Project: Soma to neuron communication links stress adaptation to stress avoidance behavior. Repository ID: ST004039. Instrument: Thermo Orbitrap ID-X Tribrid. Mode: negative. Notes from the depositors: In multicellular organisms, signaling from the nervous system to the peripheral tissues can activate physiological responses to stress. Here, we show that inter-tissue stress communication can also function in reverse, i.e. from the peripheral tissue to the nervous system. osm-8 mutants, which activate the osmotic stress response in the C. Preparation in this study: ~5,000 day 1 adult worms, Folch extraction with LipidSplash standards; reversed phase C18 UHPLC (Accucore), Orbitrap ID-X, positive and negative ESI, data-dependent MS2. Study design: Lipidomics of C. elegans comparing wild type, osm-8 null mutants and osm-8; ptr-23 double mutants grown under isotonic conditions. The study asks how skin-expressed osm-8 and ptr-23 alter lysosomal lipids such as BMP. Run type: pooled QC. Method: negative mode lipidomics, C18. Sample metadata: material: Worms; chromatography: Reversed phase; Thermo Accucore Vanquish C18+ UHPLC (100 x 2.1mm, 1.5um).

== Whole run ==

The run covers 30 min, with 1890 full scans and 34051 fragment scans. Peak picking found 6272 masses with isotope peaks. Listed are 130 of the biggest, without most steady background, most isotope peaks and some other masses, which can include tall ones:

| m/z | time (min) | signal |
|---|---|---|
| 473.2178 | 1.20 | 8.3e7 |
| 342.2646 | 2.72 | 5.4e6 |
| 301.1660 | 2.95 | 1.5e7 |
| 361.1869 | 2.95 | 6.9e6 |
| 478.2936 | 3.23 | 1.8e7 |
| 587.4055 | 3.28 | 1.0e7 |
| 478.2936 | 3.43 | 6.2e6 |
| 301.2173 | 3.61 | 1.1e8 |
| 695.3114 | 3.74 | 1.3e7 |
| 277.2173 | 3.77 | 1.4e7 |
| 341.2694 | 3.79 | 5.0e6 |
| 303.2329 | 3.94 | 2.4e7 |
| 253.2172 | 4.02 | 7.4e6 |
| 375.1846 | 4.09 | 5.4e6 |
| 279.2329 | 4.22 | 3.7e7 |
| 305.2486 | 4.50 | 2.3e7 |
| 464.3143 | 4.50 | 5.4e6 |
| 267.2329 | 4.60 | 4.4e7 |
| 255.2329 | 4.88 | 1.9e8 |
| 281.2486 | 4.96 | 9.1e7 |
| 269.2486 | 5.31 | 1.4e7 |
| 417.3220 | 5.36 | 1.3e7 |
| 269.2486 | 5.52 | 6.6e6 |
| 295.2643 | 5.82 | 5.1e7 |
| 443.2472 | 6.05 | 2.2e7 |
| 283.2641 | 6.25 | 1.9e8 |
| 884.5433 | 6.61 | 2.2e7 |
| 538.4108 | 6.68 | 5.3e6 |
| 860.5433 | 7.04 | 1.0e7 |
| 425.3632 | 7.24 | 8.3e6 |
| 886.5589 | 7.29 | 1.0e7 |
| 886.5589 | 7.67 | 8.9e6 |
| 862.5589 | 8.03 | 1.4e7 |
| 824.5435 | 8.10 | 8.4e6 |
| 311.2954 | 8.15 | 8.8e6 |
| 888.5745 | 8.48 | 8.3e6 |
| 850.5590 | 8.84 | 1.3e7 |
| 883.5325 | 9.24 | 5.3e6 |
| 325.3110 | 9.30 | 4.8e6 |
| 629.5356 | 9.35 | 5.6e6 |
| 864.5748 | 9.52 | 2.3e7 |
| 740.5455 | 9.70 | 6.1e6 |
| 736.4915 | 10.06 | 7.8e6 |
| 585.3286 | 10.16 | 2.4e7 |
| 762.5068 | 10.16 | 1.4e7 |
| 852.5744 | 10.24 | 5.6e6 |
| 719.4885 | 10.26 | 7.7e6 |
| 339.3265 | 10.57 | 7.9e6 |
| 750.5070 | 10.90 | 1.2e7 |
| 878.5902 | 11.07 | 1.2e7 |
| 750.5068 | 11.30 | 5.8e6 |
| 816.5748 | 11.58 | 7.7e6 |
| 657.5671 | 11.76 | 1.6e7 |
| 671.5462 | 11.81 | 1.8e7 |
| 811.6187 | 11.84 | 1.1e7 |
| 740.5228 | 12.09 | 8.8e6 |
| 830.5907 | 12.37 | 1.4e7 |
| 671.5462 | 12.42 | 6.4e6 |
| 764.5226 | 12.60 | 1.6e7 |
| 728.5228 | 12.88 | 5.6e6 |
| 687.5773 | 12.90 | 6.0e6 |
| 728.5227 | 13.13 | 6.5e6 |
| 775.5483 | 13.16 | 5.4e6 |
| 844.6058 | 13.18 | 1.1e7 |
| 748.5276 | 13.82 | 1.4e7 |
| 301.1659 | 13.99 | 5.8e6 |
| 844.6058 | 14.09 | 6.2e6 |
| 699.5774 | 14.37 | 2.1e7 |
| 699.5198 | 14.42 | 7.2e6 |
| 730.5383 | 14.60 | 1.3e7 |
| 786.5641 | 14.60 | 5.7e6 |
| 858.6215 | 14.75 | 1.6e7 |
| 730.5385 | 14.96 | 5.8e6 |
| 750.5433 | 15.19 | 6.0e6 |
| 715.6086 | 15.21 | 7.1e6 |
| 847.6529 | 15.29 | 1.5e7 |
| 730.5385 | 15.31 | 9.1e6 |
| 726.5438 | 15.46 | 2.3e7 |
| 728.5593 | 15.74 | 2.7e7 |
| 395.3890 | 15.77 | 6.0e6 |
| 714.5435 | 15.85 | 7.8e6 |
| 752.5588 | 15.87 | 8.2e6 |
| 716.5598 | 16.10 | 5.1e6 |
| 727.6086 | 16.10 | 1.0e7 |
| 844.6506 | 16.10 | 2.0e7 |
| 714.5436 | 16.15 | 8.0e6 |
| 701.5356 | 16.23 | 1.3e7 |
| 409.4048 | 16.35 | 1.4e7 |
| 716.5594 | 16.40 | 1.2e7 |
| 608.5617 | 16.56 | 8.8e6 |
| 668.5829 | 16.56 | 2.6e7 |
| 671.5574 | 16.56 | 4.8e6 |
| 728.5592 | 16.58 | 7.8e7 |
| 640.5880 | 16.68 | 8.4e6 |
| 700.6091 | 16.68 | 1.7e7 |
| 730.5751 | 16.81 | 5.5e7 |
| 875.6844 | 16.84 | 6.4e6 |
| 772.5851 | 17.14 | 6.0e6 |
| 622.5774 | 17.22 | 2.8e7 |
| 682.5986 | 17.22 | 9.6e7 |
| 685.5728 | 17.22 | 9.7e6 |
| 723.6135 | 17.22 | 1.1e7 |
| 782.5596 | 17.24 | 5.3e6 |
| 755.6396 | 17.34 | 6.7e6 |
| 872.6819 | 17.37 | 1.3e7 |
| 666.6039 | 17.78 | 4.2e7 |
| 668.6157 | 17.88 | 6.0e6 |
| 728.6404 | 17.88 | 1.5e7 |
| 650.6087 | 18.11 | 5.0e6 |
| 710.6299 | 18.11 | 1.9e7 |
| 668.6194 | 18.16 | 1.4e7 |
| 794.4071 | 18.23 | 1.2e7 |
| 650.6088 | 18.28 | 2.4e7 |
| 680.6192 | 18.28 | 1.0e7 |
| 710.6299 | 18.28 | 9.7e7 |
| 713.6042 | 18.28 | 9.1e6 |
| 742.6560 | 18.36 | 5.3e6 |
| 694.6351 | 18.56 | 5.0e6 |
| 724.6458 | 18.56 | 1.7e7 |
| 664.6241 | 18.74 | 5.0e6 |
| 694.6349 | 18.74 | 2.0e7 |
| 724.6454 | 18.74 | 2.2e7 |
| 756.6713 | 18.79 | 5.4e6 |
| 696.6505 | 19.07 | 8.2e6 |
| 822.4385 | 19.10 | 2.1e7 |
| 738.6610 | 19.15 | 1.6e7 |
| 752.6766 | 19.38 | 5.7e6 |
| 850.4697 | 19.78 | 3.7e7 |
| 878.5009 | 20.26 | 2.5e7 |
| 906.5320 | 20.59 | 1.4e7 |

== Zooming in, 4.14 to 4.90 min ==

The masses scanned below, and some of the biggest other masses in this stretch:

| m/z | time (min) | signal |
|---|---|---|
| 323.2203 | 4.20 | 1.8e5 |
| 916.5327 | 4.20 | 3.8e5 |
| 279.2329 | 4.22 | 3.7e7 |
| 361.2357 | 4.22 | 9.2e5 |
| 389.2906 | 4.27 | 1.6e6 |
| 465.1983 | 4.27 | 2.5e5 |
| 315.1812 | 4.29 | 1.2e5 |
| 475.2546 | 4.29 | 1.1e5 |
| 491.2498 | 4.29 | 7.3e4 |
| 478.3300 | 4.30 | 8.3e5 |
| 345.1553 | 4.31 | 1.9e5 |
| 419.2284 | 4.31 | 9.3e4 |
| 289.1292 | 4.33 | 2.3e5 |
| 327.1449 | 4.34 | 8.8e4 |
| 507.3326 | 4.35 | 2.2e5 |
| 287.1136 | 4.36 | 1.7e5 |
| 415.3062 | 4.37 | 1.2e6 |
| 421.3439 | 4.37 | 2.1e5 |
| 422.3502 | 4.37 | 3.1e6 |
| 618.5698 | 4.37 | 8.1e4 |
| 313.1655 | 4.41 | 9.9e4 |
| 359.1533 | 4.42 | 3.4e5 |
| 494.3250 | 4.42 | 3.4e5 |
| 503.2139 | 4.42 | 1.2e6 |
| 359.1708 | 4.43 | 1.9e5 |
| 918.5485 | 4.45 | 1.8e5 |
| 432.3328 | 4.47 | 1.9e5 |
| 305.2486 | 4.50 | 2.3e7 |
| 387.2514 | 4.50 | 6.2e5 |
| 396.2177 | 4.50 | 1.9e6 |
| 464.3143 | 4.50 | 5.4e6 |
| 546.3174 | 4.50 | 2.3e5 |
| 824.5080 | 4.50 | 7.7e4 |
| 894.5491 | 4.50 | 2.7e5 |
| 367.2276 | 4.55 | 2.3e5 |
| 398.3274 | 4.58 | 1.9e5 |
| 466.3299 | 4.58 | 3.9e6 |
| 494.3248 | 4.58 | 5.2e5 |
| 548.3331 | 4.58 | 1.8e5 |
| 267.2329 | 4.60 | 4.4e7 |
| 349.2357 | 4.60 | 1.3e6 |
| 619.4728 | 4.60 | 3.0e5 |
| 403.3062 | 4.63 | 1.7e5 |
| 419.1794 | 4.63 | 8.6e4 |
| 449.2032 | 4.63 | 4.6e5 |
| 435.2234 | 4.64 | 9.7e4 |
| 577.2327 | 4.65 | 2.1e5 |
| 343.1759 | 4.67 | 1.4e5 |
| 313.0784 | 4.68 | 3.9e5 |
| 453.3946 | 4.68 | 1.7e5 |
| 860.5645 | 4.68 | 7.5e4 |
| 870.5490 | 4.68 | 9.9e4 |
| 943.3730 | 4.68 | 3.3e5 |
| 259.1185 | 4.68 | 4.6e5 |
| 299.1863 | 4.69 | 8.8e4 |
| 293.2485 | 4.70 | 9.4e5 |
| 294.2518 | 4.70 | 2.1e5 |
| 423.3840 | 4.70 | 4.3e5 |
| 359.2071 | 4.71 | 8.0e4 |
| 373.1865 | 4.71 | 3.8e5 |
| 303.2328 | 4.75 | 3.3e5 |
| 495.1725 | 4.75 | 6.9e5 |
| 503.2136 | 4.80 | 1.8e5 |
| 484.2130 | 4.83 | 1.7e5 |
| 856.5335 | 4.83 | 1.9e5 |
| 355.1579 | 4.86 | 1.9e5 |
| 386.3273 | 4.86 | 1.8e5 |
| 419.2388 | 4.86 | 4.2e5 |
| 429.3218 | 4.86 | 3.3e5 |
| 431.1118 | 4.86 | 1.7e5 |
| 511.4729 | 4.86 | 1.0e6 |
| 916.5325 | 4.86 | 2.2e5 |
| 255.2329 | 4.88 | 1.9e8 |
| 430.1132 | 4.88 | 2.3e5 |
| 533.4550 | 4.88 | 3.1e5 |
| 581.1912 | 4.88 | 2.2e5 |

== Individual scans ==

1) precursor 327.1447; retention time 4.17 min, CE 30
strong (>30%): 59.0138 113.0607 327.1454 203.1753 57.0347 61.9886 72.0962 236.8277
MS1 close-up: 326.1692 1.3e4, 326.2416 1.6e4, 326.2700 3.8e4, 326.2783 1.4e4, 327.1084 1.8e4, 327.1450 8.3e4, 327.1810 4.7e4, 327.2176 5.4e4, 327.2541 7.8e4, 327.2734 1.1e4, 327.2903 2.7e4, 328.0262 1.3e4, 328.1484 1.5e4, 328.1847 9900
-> Best ion formula, uncertain: C16H23O7-. This scan alone may not settle the call. Estimated probability 0.89. The spectrum may be mixed.
Assigned peaks: 57.0347 C3H5O- | 59.0138 C2H3O2- | 113.0607 C6H9O2- | 327.1454 C16H23O7- (precursor)

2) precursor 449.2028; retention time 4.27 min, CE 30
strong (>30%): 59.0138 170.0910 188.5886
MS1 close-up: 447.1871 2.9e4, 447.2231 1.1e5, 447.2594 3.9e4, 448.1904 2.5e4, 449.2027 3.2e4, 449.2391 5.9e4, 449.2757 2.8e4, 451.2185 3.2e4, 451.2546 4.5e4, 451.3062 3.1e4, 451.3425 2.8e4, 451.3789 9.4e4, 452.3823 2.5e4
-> Best ion formula, uncertain: C20H33O11-. Another ion of the same compound would help confirm this. Much of the strong signal is not assigned to this ion. The spectrum may be mixed.

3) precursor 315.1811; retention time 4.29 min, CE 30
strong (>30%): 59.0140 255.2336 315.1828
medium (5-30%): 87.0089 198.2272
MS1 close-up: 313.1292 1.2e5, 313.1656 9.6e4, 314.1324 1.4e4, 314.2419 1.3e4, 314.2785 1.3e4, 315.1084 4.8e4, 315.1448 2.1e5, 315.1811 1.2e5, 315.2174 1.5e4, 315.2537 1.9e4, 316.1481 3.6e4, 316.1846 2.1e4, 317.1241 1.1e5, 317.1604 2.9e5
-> Best ion formula, uncertain: C16H27O6-. Estimated probability 0.66. The spectrum may be mixed.
Assigned peaks: 59.0140 C2H3O2- | 87.0089 C3H3O3- | 315.1828 C16H27O6- (precursor)

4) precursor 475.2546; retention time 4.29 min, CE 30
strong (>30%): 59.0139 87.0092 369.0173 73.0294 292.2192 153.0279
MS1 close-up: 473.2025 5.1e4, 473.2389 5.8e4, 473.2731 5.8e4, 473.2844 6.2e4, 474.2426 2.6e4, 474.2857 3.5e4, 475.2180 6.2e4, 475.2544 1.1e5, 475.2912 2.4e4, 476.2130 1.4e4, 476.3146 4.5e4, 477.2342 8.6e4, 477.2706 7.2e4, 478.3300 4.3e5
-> Best ion formula, uncertain: C23H39O10-. This scan alone may not settle the call. Estimated probability 0.90.
Assigned peaks: 59.0139 C2H3O2- | 73.0294 C3H5O2- | 87.0092 C3H3O3- | 292.2192 C22H28-•

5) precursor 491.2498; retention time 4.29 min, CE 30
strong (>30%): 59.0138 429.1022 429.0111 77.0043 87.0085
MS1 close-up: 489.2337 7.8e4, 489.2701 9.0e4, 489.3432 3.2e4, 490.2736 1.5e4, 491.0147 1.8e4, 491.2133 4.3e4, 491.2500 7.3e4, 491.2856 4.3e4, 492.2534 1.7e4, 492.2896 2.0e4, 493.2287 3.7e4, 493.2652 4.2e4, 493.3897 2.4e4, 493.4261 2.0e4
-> Best ion formula, uncertain: C23H39O11-. This scan alone may not settle the call. Estimated probability 0.78. The spectrum may be mixed.
Assigned peaks: 59.0138 C2H3O2- | 87.0085 C3H3O3-

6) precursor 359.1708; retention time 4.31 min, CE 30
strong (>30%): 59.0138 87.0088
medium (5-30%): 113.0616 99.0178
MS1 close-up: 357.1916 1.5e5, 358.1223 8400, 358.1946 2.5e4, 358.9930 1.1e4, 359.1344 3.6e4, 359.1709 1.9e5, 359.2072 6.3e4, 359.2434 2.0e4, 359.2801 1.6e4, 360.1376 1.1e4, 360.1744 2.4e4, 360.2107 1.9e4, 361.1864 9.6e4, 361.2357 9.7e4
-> Best ion formula, uncertain: C17H27O8-. Estimated probability 0.89.
Assigned peaks: 59.0138 C2H3O2- | 87.0088 C3H3O3- | 113.0616 C6H9O2-

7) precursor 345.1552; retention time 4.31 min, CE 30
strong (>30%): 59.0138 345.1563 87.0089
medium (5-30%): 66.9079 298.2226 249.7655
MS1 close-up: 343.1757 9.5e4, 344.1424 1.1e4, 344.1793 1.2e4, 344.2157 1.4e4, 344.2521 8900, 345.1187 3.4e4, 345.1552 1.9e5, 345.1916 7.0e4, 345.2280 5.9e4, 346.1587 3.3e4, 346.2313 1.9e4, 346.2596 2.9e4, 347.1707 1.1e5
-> Best ion formula, uncertain: C16H25O8-. Estimated probability 0.87.
Assigned peaks: 59.0138 C2H3O2- | 87.0089 C3H3O3- | 345.1563 C16H25O8- (precursor)

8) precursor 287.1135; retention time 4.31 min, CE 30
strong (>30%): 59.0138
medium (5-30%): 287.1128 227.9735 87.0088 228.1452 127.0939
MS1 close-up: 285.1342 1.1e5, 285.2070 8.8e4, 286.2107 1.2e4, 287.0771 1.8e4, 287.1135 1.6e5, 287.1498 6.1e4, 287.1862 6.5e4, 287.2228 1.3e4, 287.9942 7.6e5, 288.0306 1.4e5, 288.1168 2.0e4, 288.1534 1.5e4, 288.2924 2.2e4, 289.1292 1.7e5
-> Best ion formula, uncertain: C13H19O7-. Estimated probability 0.56.
Assigned peaks: 59.0138 C2H3O2- | 87.0088 C3H3O3- | 287.1128 C13H19O7- (precursor)

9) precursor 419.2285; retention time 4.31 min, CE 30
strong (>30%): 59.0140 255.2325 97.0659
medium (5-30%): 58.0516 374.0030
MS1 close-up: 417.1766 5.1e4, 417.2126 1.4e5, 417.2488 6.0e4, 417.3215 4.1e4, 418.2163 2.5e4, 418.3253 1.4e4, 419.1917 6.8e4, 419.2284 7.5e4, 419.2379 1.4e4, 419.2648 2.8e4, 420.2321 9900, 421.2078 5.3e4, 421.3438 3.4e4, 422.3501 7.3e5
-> The ion is C20H35O9-. This scan alone may not settle the call. Estimated probability 0.95. The spectrum may be mixed.
Assigned peaks: 59.0140 C2H3O2- | 97.0659 C6H9O- | 255.2325 C16H31O2-

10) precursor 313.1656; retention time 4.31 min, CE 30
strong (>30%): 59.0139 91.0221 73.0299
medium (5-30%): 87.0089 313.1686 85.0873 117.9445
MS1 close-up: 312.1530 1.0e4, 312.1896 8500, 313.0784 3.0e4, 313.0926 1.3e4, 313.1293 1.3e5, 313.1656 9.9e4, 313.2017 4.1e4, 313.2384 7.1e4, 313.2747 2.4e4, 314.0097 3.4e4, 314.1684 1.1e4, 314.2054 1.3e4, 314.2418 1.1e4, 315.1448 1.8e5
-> Best ion formula, uncertain: C16H25O6-. This scan alone may not settle the call. Estimated probability 0.85. The spectrum may be mixed.
Assigned peaks: 59.0139 C2H3O2- | 73.0299 C3H5O2- | 87.0089 C3H3O3- | 313.1686 C16H25O6- (precursor)

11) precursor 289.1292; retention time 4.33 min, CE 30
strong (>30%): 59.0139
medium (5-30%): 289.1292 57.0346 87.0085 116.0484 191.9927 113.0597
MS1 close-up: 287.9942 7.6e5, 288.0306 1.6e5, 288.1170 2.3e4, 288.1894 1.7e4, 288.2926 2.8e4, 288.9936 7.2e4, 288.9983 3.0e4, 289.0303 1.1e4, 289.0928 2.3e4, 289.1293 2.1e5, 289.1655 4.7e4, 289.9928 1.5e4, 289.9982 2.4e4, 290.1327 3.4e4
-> Best ion formula, uncertain: C13H21O7-. Estimated probability 0.77.
Assigned peaks: 57.0346 C3H5O- | 59.0139 C2H3O2- | 87.0085 C3H3O3- | 289.1292 C13H21O7- (precursor)

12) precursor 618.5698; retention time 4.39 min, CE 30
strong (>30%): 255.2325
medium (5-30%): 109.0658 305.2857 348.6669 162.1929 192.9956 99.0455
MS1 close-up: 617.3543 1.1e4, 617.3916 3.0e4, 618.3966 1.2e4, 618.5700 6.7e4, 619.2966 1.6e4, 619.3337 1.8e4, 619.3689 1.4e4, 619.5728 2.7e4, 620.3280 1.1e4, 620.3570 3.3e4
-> Formula: undetermined. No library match.

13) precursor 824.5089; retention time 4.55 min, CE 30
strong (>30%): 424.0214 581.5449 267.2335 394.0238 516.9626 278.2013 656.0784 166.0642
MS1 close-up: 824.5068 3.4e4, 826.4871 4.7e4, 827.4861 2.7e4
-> Best ion formula, uncertain: C44H75NO11P-. This scan alone may not settle the call.

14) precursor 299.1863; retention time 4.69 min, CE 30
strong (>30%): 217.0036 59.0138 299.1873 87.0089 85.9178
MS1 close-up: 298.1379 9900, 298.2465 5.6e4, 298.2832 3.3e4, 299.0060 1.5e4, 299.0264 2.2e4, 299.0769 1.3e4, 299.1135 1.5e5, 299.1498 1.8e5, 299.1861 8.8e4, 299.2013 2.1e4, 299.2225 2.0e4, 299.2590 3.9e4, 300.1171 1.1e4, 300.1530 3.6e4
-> The ion is C16H27O5-. This scan alone may not settle the call. Estimated probability 0.92. The spectrum may be mixed.
Assigned peaks: 59.0138 C2H3O2- | 87.0089 C3H3O3- | 299.1873 C16H27O5- (precursor)

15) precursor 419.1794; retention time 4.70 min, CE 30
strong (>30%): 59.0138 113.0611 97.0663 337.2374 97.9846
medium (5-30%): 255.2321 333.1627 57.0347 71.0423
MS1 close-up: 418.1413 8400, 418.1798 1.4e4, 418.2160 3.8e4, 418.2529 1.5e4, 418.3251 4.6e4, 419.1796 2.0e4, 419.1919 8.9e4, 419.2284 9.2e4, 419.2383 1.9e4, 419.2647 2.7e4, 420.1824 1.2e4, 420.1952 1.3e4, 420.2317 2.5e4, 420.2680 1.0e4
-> Formula: undetermined. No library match. The spectrum may be mixed.

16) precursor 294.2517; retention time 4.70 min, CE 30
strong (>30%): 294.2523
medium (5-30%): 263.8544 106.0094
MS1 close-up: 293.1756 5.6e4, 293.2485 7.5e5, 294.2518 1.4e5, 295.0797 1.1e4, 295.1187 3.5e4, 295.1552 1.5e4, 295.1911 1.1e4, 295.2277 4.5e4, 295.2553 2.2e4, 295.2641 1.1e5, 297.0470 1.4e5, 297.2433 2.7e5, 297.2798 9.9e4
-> Best ion formula, uncertain: C19H33O2-. What was isolated is the M+1 isotope of that ion.

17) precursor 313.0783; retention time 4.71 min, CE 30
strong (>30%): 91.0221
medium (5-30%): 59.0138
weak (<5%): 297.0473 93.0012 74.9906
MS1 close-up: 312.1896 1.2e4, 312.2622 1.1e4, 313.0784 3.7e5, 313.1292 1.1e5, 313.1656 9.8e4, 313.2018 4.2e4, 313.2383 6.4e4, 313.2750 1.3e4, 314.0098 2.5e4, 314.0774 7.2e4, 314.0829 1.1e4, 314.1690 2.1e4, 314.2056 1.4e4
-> Formula candidates: C11H21O6S2-, score 0.79. If right, neutral C11H22O6S2, [M-H]-. Assuming C11H21O6S2-: fragments: 91.0221 C3H7OS-, 59.0138 C2H3O2-. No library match.

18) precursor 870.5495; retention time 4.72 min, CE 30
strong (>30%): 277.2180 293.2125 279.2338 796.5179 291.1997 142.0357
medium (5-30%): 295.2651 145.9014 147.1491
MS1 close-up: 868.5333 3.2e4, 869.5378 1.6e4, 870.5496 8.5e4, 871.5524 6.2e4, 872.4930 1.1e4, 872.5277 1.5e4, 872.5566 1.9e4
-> Best ion formula, uncertain: C46H81NO12P-. Estimated probability 0.64.
Assigned peaks: 142.0357 C2H8NO6- | 277.2180 C18H29O2- | 279.2338 C18H31O2- | 291.1997 C21H25N-• | 293.2125 C18H29O3- | 295.2651 C19H35O2-
Ranked candidates for C44H78NO10P [M+CH3COO]-: CCCCCC1OC1CC=CCCCCCCCC(=O)OC(COC(=O)CCCCCCCCc1oc(CCC)c(C)c1C)COP(=O)([O-])OCC[N+](C)(C)C 5% | CCCCCC=CCC1OC1CCCCCCCC(=O)OC(COC(=O)CCCCCCCCc1oc(CCC)c(C)c1C)COP(=O)([O-])OCC[N+](C)(C)C 5% | something else 90%

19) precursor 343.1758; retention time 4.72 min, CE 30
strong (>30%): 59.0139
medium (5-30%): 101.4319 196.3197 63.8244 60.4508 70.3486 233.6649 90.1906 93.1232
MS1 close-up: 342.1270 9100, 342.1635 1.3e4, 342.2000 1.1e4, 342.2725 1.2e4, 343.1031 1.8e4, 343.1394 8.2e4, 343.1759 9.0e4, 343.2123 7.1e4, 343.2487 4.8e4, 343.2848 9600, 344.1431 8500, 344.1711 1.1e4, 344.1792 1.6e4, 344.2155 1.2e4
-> The ion is C17H27O7-. This scan alone may not settle the call. Much of the strong signal is not assigned to this ion. The spectrum may be mixed.

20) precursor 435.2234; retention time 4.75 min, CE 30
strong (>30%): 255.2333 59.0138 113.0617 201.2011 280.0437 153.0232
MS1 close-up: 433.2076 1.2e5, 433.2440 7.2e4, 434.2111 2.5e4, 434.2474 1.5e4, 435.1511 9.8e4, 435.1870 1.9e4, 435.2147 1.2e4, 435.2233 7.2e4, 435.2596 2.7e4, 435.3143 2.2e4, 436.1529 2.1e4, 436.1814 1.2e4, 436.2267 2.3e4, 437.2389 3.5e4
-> Best ion formula, uncertain: C20H35O10-. Another ion of the same compound would help confirm this. Estimated probability 0.81. The spectrum may be mixed.
Assigned peaks: 59.0138 C2H3O2- | 113.0617 C6H9O2- | 255.2333 C16H31O2- | 280.0437 C9H12O10-•

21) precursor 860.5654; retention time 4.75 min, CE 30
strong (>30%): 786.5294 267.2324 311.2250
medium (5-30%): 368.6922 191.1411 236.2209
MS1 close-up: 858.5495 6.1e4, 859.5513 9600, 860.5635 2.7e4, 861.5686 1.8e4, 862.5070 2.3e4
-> Best ion formula, uncertain: C45H83NO12P-.
Assigned peaks: 267.2324 C17H31O2- | 311.2250 C21H29NO-• | 786.5294 C42H77NO10P- (C3H6O2 lost)

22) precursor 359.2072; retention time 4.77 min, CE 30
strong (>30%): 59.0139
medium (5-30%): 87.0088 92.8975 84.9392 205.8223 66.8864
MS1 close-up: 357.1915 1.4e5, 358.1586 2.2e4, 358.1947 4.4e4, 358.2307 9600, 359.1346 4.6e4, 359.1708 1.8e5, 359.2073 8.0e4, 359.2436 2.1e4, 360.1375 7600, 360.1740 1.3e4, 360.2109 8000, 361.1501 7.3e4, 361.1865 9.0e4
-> Best ion formula, uncertain: C18H31O7-. Estimated probability 0.59. The spectrum may be mixed.
Assigned peaks: 59.0139 C2H3O2- | 87.0088 C3H3O3-

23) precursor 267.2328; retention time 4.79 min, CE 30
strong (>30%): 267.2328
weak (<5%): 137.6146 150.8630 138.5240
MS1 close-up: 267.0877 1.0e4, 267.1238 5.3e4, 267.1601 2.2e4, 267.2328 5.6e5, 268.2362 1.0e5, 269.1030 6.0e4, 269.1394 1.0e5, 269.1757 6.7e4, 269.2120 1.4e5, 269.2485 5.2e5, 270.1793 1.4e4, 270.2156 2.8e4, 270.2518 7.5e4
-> The ion is C17H31O2-. This scan alone may not settle the call.

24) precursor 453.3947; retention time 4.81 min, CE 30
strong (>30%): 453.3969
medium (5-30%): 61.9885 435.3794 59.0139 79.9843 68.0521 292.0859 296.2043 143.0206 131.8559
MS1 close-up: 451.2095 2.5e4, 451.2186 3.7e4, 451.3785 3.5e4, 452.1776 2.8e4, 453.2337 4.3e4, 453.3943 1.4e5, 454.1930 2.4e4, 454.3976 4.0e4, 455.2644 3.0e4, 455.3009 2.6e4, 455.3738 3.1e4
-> The ion is C28H53O4-. This scan alone may not settle the call.

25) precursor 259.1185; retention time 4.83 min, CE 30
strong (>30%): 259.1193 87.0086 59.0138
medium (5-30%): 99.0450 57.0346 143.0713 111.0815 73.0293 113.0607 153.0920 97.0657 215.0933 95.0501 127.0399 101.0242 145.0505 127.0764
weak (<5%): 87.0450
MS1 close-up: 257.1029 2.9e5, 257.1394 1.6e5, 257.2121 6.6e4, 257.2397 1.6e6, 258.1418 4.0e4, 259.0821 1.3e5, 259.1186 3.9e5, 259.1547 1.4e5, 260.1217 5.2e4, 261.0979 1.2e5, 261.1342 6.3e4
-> The ion is C12H19O6-. Estimated probability 1.00.
Assigned peaks: 57.0346 C3H5O- | 59.0138 C2H3O2- | 73.0293 C3H5O2- | 87.0086 C3H3O3- | 87.0450 C4H7O2- | 95.0501 C6H7O- | 97.0657 C6H9O- | 99.0450 C5H7O2- | 101.0242 C4H5O3- | 111.0815 C7H11O- | 113.0607 C6H9O2- | 127.0399 C6H7O3- | 127.0764 C7H11O2- | 143.0713 C7H11O3- | 145.0505 C6H9O4- | 153.0920 C9H13O2- | 215.0933 C10H15O5- (C2H4O lost) | 259.1193 C12H19O6- (precursor)

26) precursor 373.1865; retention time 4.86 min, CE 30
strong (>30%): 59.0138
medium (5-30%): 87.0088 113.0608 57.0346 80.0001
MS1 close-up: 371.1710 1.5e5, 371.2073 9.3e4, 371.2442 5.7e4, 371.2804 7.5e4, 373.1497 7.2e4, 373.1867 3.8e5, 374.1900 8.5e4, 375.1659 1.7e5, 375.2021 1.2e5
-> The ion is C18H29O8-. Estimated probability 0.98.
Assigned peaks: 57.0346 C3H5O- | 59.0138 C2H3O2- | 87.0088 C3H3O3- | 113.0608 C6H9O2-

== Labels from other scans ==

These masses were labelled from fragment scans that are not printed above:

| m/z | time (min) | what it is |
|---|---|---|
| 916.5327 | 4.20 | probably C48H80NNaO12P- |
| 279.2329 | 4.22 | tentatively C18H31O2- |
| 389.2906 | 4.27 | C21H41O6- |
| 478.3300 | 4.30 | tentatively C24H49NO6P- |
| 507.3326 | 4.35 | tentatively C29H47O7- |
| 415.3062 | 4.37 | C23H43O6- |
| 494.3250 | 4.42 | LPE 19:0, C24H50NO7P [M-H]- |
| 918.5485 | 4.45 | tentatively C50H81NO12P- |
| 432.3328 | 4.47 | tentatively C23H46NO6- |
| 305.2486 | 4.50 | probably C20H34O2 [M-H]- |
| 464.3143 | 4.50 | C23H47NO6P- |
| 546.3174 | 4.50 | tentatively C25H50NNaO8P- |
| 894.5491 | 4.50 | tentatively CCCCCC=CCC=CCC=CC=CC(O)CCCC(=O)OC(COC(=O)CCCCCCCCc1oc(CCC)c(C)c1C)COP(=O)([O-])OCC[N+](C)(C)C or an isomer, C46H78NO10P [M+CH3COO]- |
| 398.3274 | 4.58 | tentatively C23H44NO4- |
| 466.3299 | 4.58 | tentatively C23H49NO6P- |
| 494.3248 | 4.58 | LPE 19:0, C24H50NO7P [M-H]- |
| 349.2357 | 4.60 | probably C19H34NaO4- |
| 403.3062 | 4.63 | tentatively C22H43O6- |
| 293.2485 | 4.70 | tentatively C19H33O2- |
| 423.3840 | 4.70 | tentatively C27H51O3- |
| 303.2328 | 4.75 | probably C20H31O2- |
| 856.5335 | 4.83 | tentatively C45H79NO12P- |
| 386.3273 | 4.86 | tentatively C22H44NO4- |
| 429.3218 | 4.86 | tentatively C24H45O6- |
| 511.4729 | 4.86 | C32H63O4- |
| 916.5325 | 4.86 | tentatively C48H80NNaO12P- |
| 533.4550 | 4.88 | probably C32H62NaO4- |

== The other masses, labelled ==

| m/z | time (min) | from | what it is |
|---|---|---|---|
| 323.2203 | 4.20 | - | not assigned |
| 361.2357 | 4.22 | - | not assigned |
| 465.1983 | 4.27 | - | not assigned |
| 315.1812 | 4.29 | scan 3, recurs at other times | tentatively C16H27O6- (the spectrum may be mixed) (perhaps background, or a peak's tail) |
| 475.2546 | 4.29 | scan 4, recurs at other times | tentatively C23H39O10- (perhaps background, or a peak's tail) |
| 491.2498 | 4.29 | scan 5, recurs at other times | tentatively C23H39O11- (the spectrum may be mixed) (perhaps background, or a peak's tail) |
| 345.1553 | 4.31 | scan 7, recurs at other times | tentatively C16H25O8- (perhaps background, or a peak's tail) |
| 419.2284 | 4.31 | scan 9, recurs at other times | probably C20H35O9- (the spectrum may be mixed) (perhaps background, or a peak's tail) |
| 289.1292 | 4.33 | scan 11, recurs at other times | tentatively C13H21O7- (perhaps background, or a peak's tail) |
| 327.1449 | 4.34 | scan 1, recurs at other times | tentatively C16H23O7- (the spectrum may be mixed) (perhaps background, or a peak's tail) |
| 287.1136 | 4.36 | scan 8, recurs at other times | tentatively C13H19O7- (perhaps background, or a peak's tail) |
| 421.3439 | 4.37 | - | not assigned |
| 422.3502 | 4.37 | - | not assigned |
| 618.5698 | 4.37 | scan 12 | not assigned |
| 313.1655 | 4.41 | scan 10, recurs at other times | tentatively C16H25O6- (the spectrum may be mixed) (perhaps background, or a peak's tail) |
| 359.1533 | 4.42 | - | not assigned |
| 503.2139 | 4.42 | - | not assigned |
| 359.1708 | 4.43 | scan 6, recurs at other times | tentatively C17H27O8- (perhaps background, or a peak's tail) |
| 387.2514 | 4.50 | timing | probably [M-H+CH3COONa]- of the molecule that gives 305.2486 (C20H34O2) |
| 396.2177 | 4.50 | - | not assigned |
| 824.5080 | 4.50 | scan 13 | tentatively C44H75NO11P- |
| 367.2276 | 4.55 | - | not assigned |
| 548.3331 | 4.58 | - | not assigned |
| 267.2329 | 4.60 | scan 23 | probably C17H31O2- |
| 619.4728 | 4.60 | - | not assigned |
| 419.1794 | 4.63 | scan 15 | not assigned |
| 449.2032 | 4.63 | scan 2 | tentatively C20H33O11- (the spectrum may be mixed) |
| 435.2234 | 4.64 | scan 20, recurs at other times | tentatively C20H35O10- (the spectrum may be mixed) (perhaps background, or a peak's tail) |
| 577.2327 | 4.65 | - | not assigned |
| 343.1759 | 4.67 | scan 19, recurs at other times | probably C17H27O7- (the spectrum may be mixed) (perhaps background, or a peak's tail) |
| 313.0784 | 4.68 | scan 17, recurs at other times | not assigned (perhaps background, or a peak's tail) |
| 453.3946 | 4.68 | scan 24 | probably C28H53O4- |
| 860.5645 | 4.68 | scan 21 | tentatively C45H83NO12P- |
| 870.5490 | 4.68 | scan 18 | tentatively C46H81NO12P- |
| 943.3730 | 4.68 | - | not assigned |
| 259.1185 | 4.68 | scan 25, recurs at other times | C12H19O6- (perhaps background, or a peak's tail) |
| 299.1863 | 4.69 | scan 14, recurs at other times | probably C16H27O5- (the spectrum may be mixed) (perhaps background, or a peak's tail) |
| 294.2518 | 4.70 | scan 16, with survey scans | probably an isotope peak of 293.2485 |
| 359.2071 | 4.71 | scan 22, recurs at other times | tentatively C18H31O7- (the spectrum may be mixed) (perhaps background, or a peak's tail) |
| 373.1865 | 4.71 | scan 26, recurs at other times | C18H29O8- (perhaps background, or a peak's tail) |
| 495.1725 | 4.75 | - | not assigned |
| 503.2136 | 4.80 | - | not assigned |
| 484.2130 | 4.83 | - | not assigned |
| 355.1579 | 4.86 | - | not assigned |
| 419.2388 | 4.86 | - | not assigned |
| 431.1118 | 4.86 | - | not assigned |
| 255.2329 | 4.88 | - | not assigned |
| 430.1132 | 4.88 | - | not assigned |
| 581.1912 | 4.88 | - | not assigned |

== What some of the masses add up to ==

- At 4.50 min, 2 masses probably come from one molecule, C20H34O2: 305.2486 [M-H]- and 387.2514 [M-H+CH3COONa]-.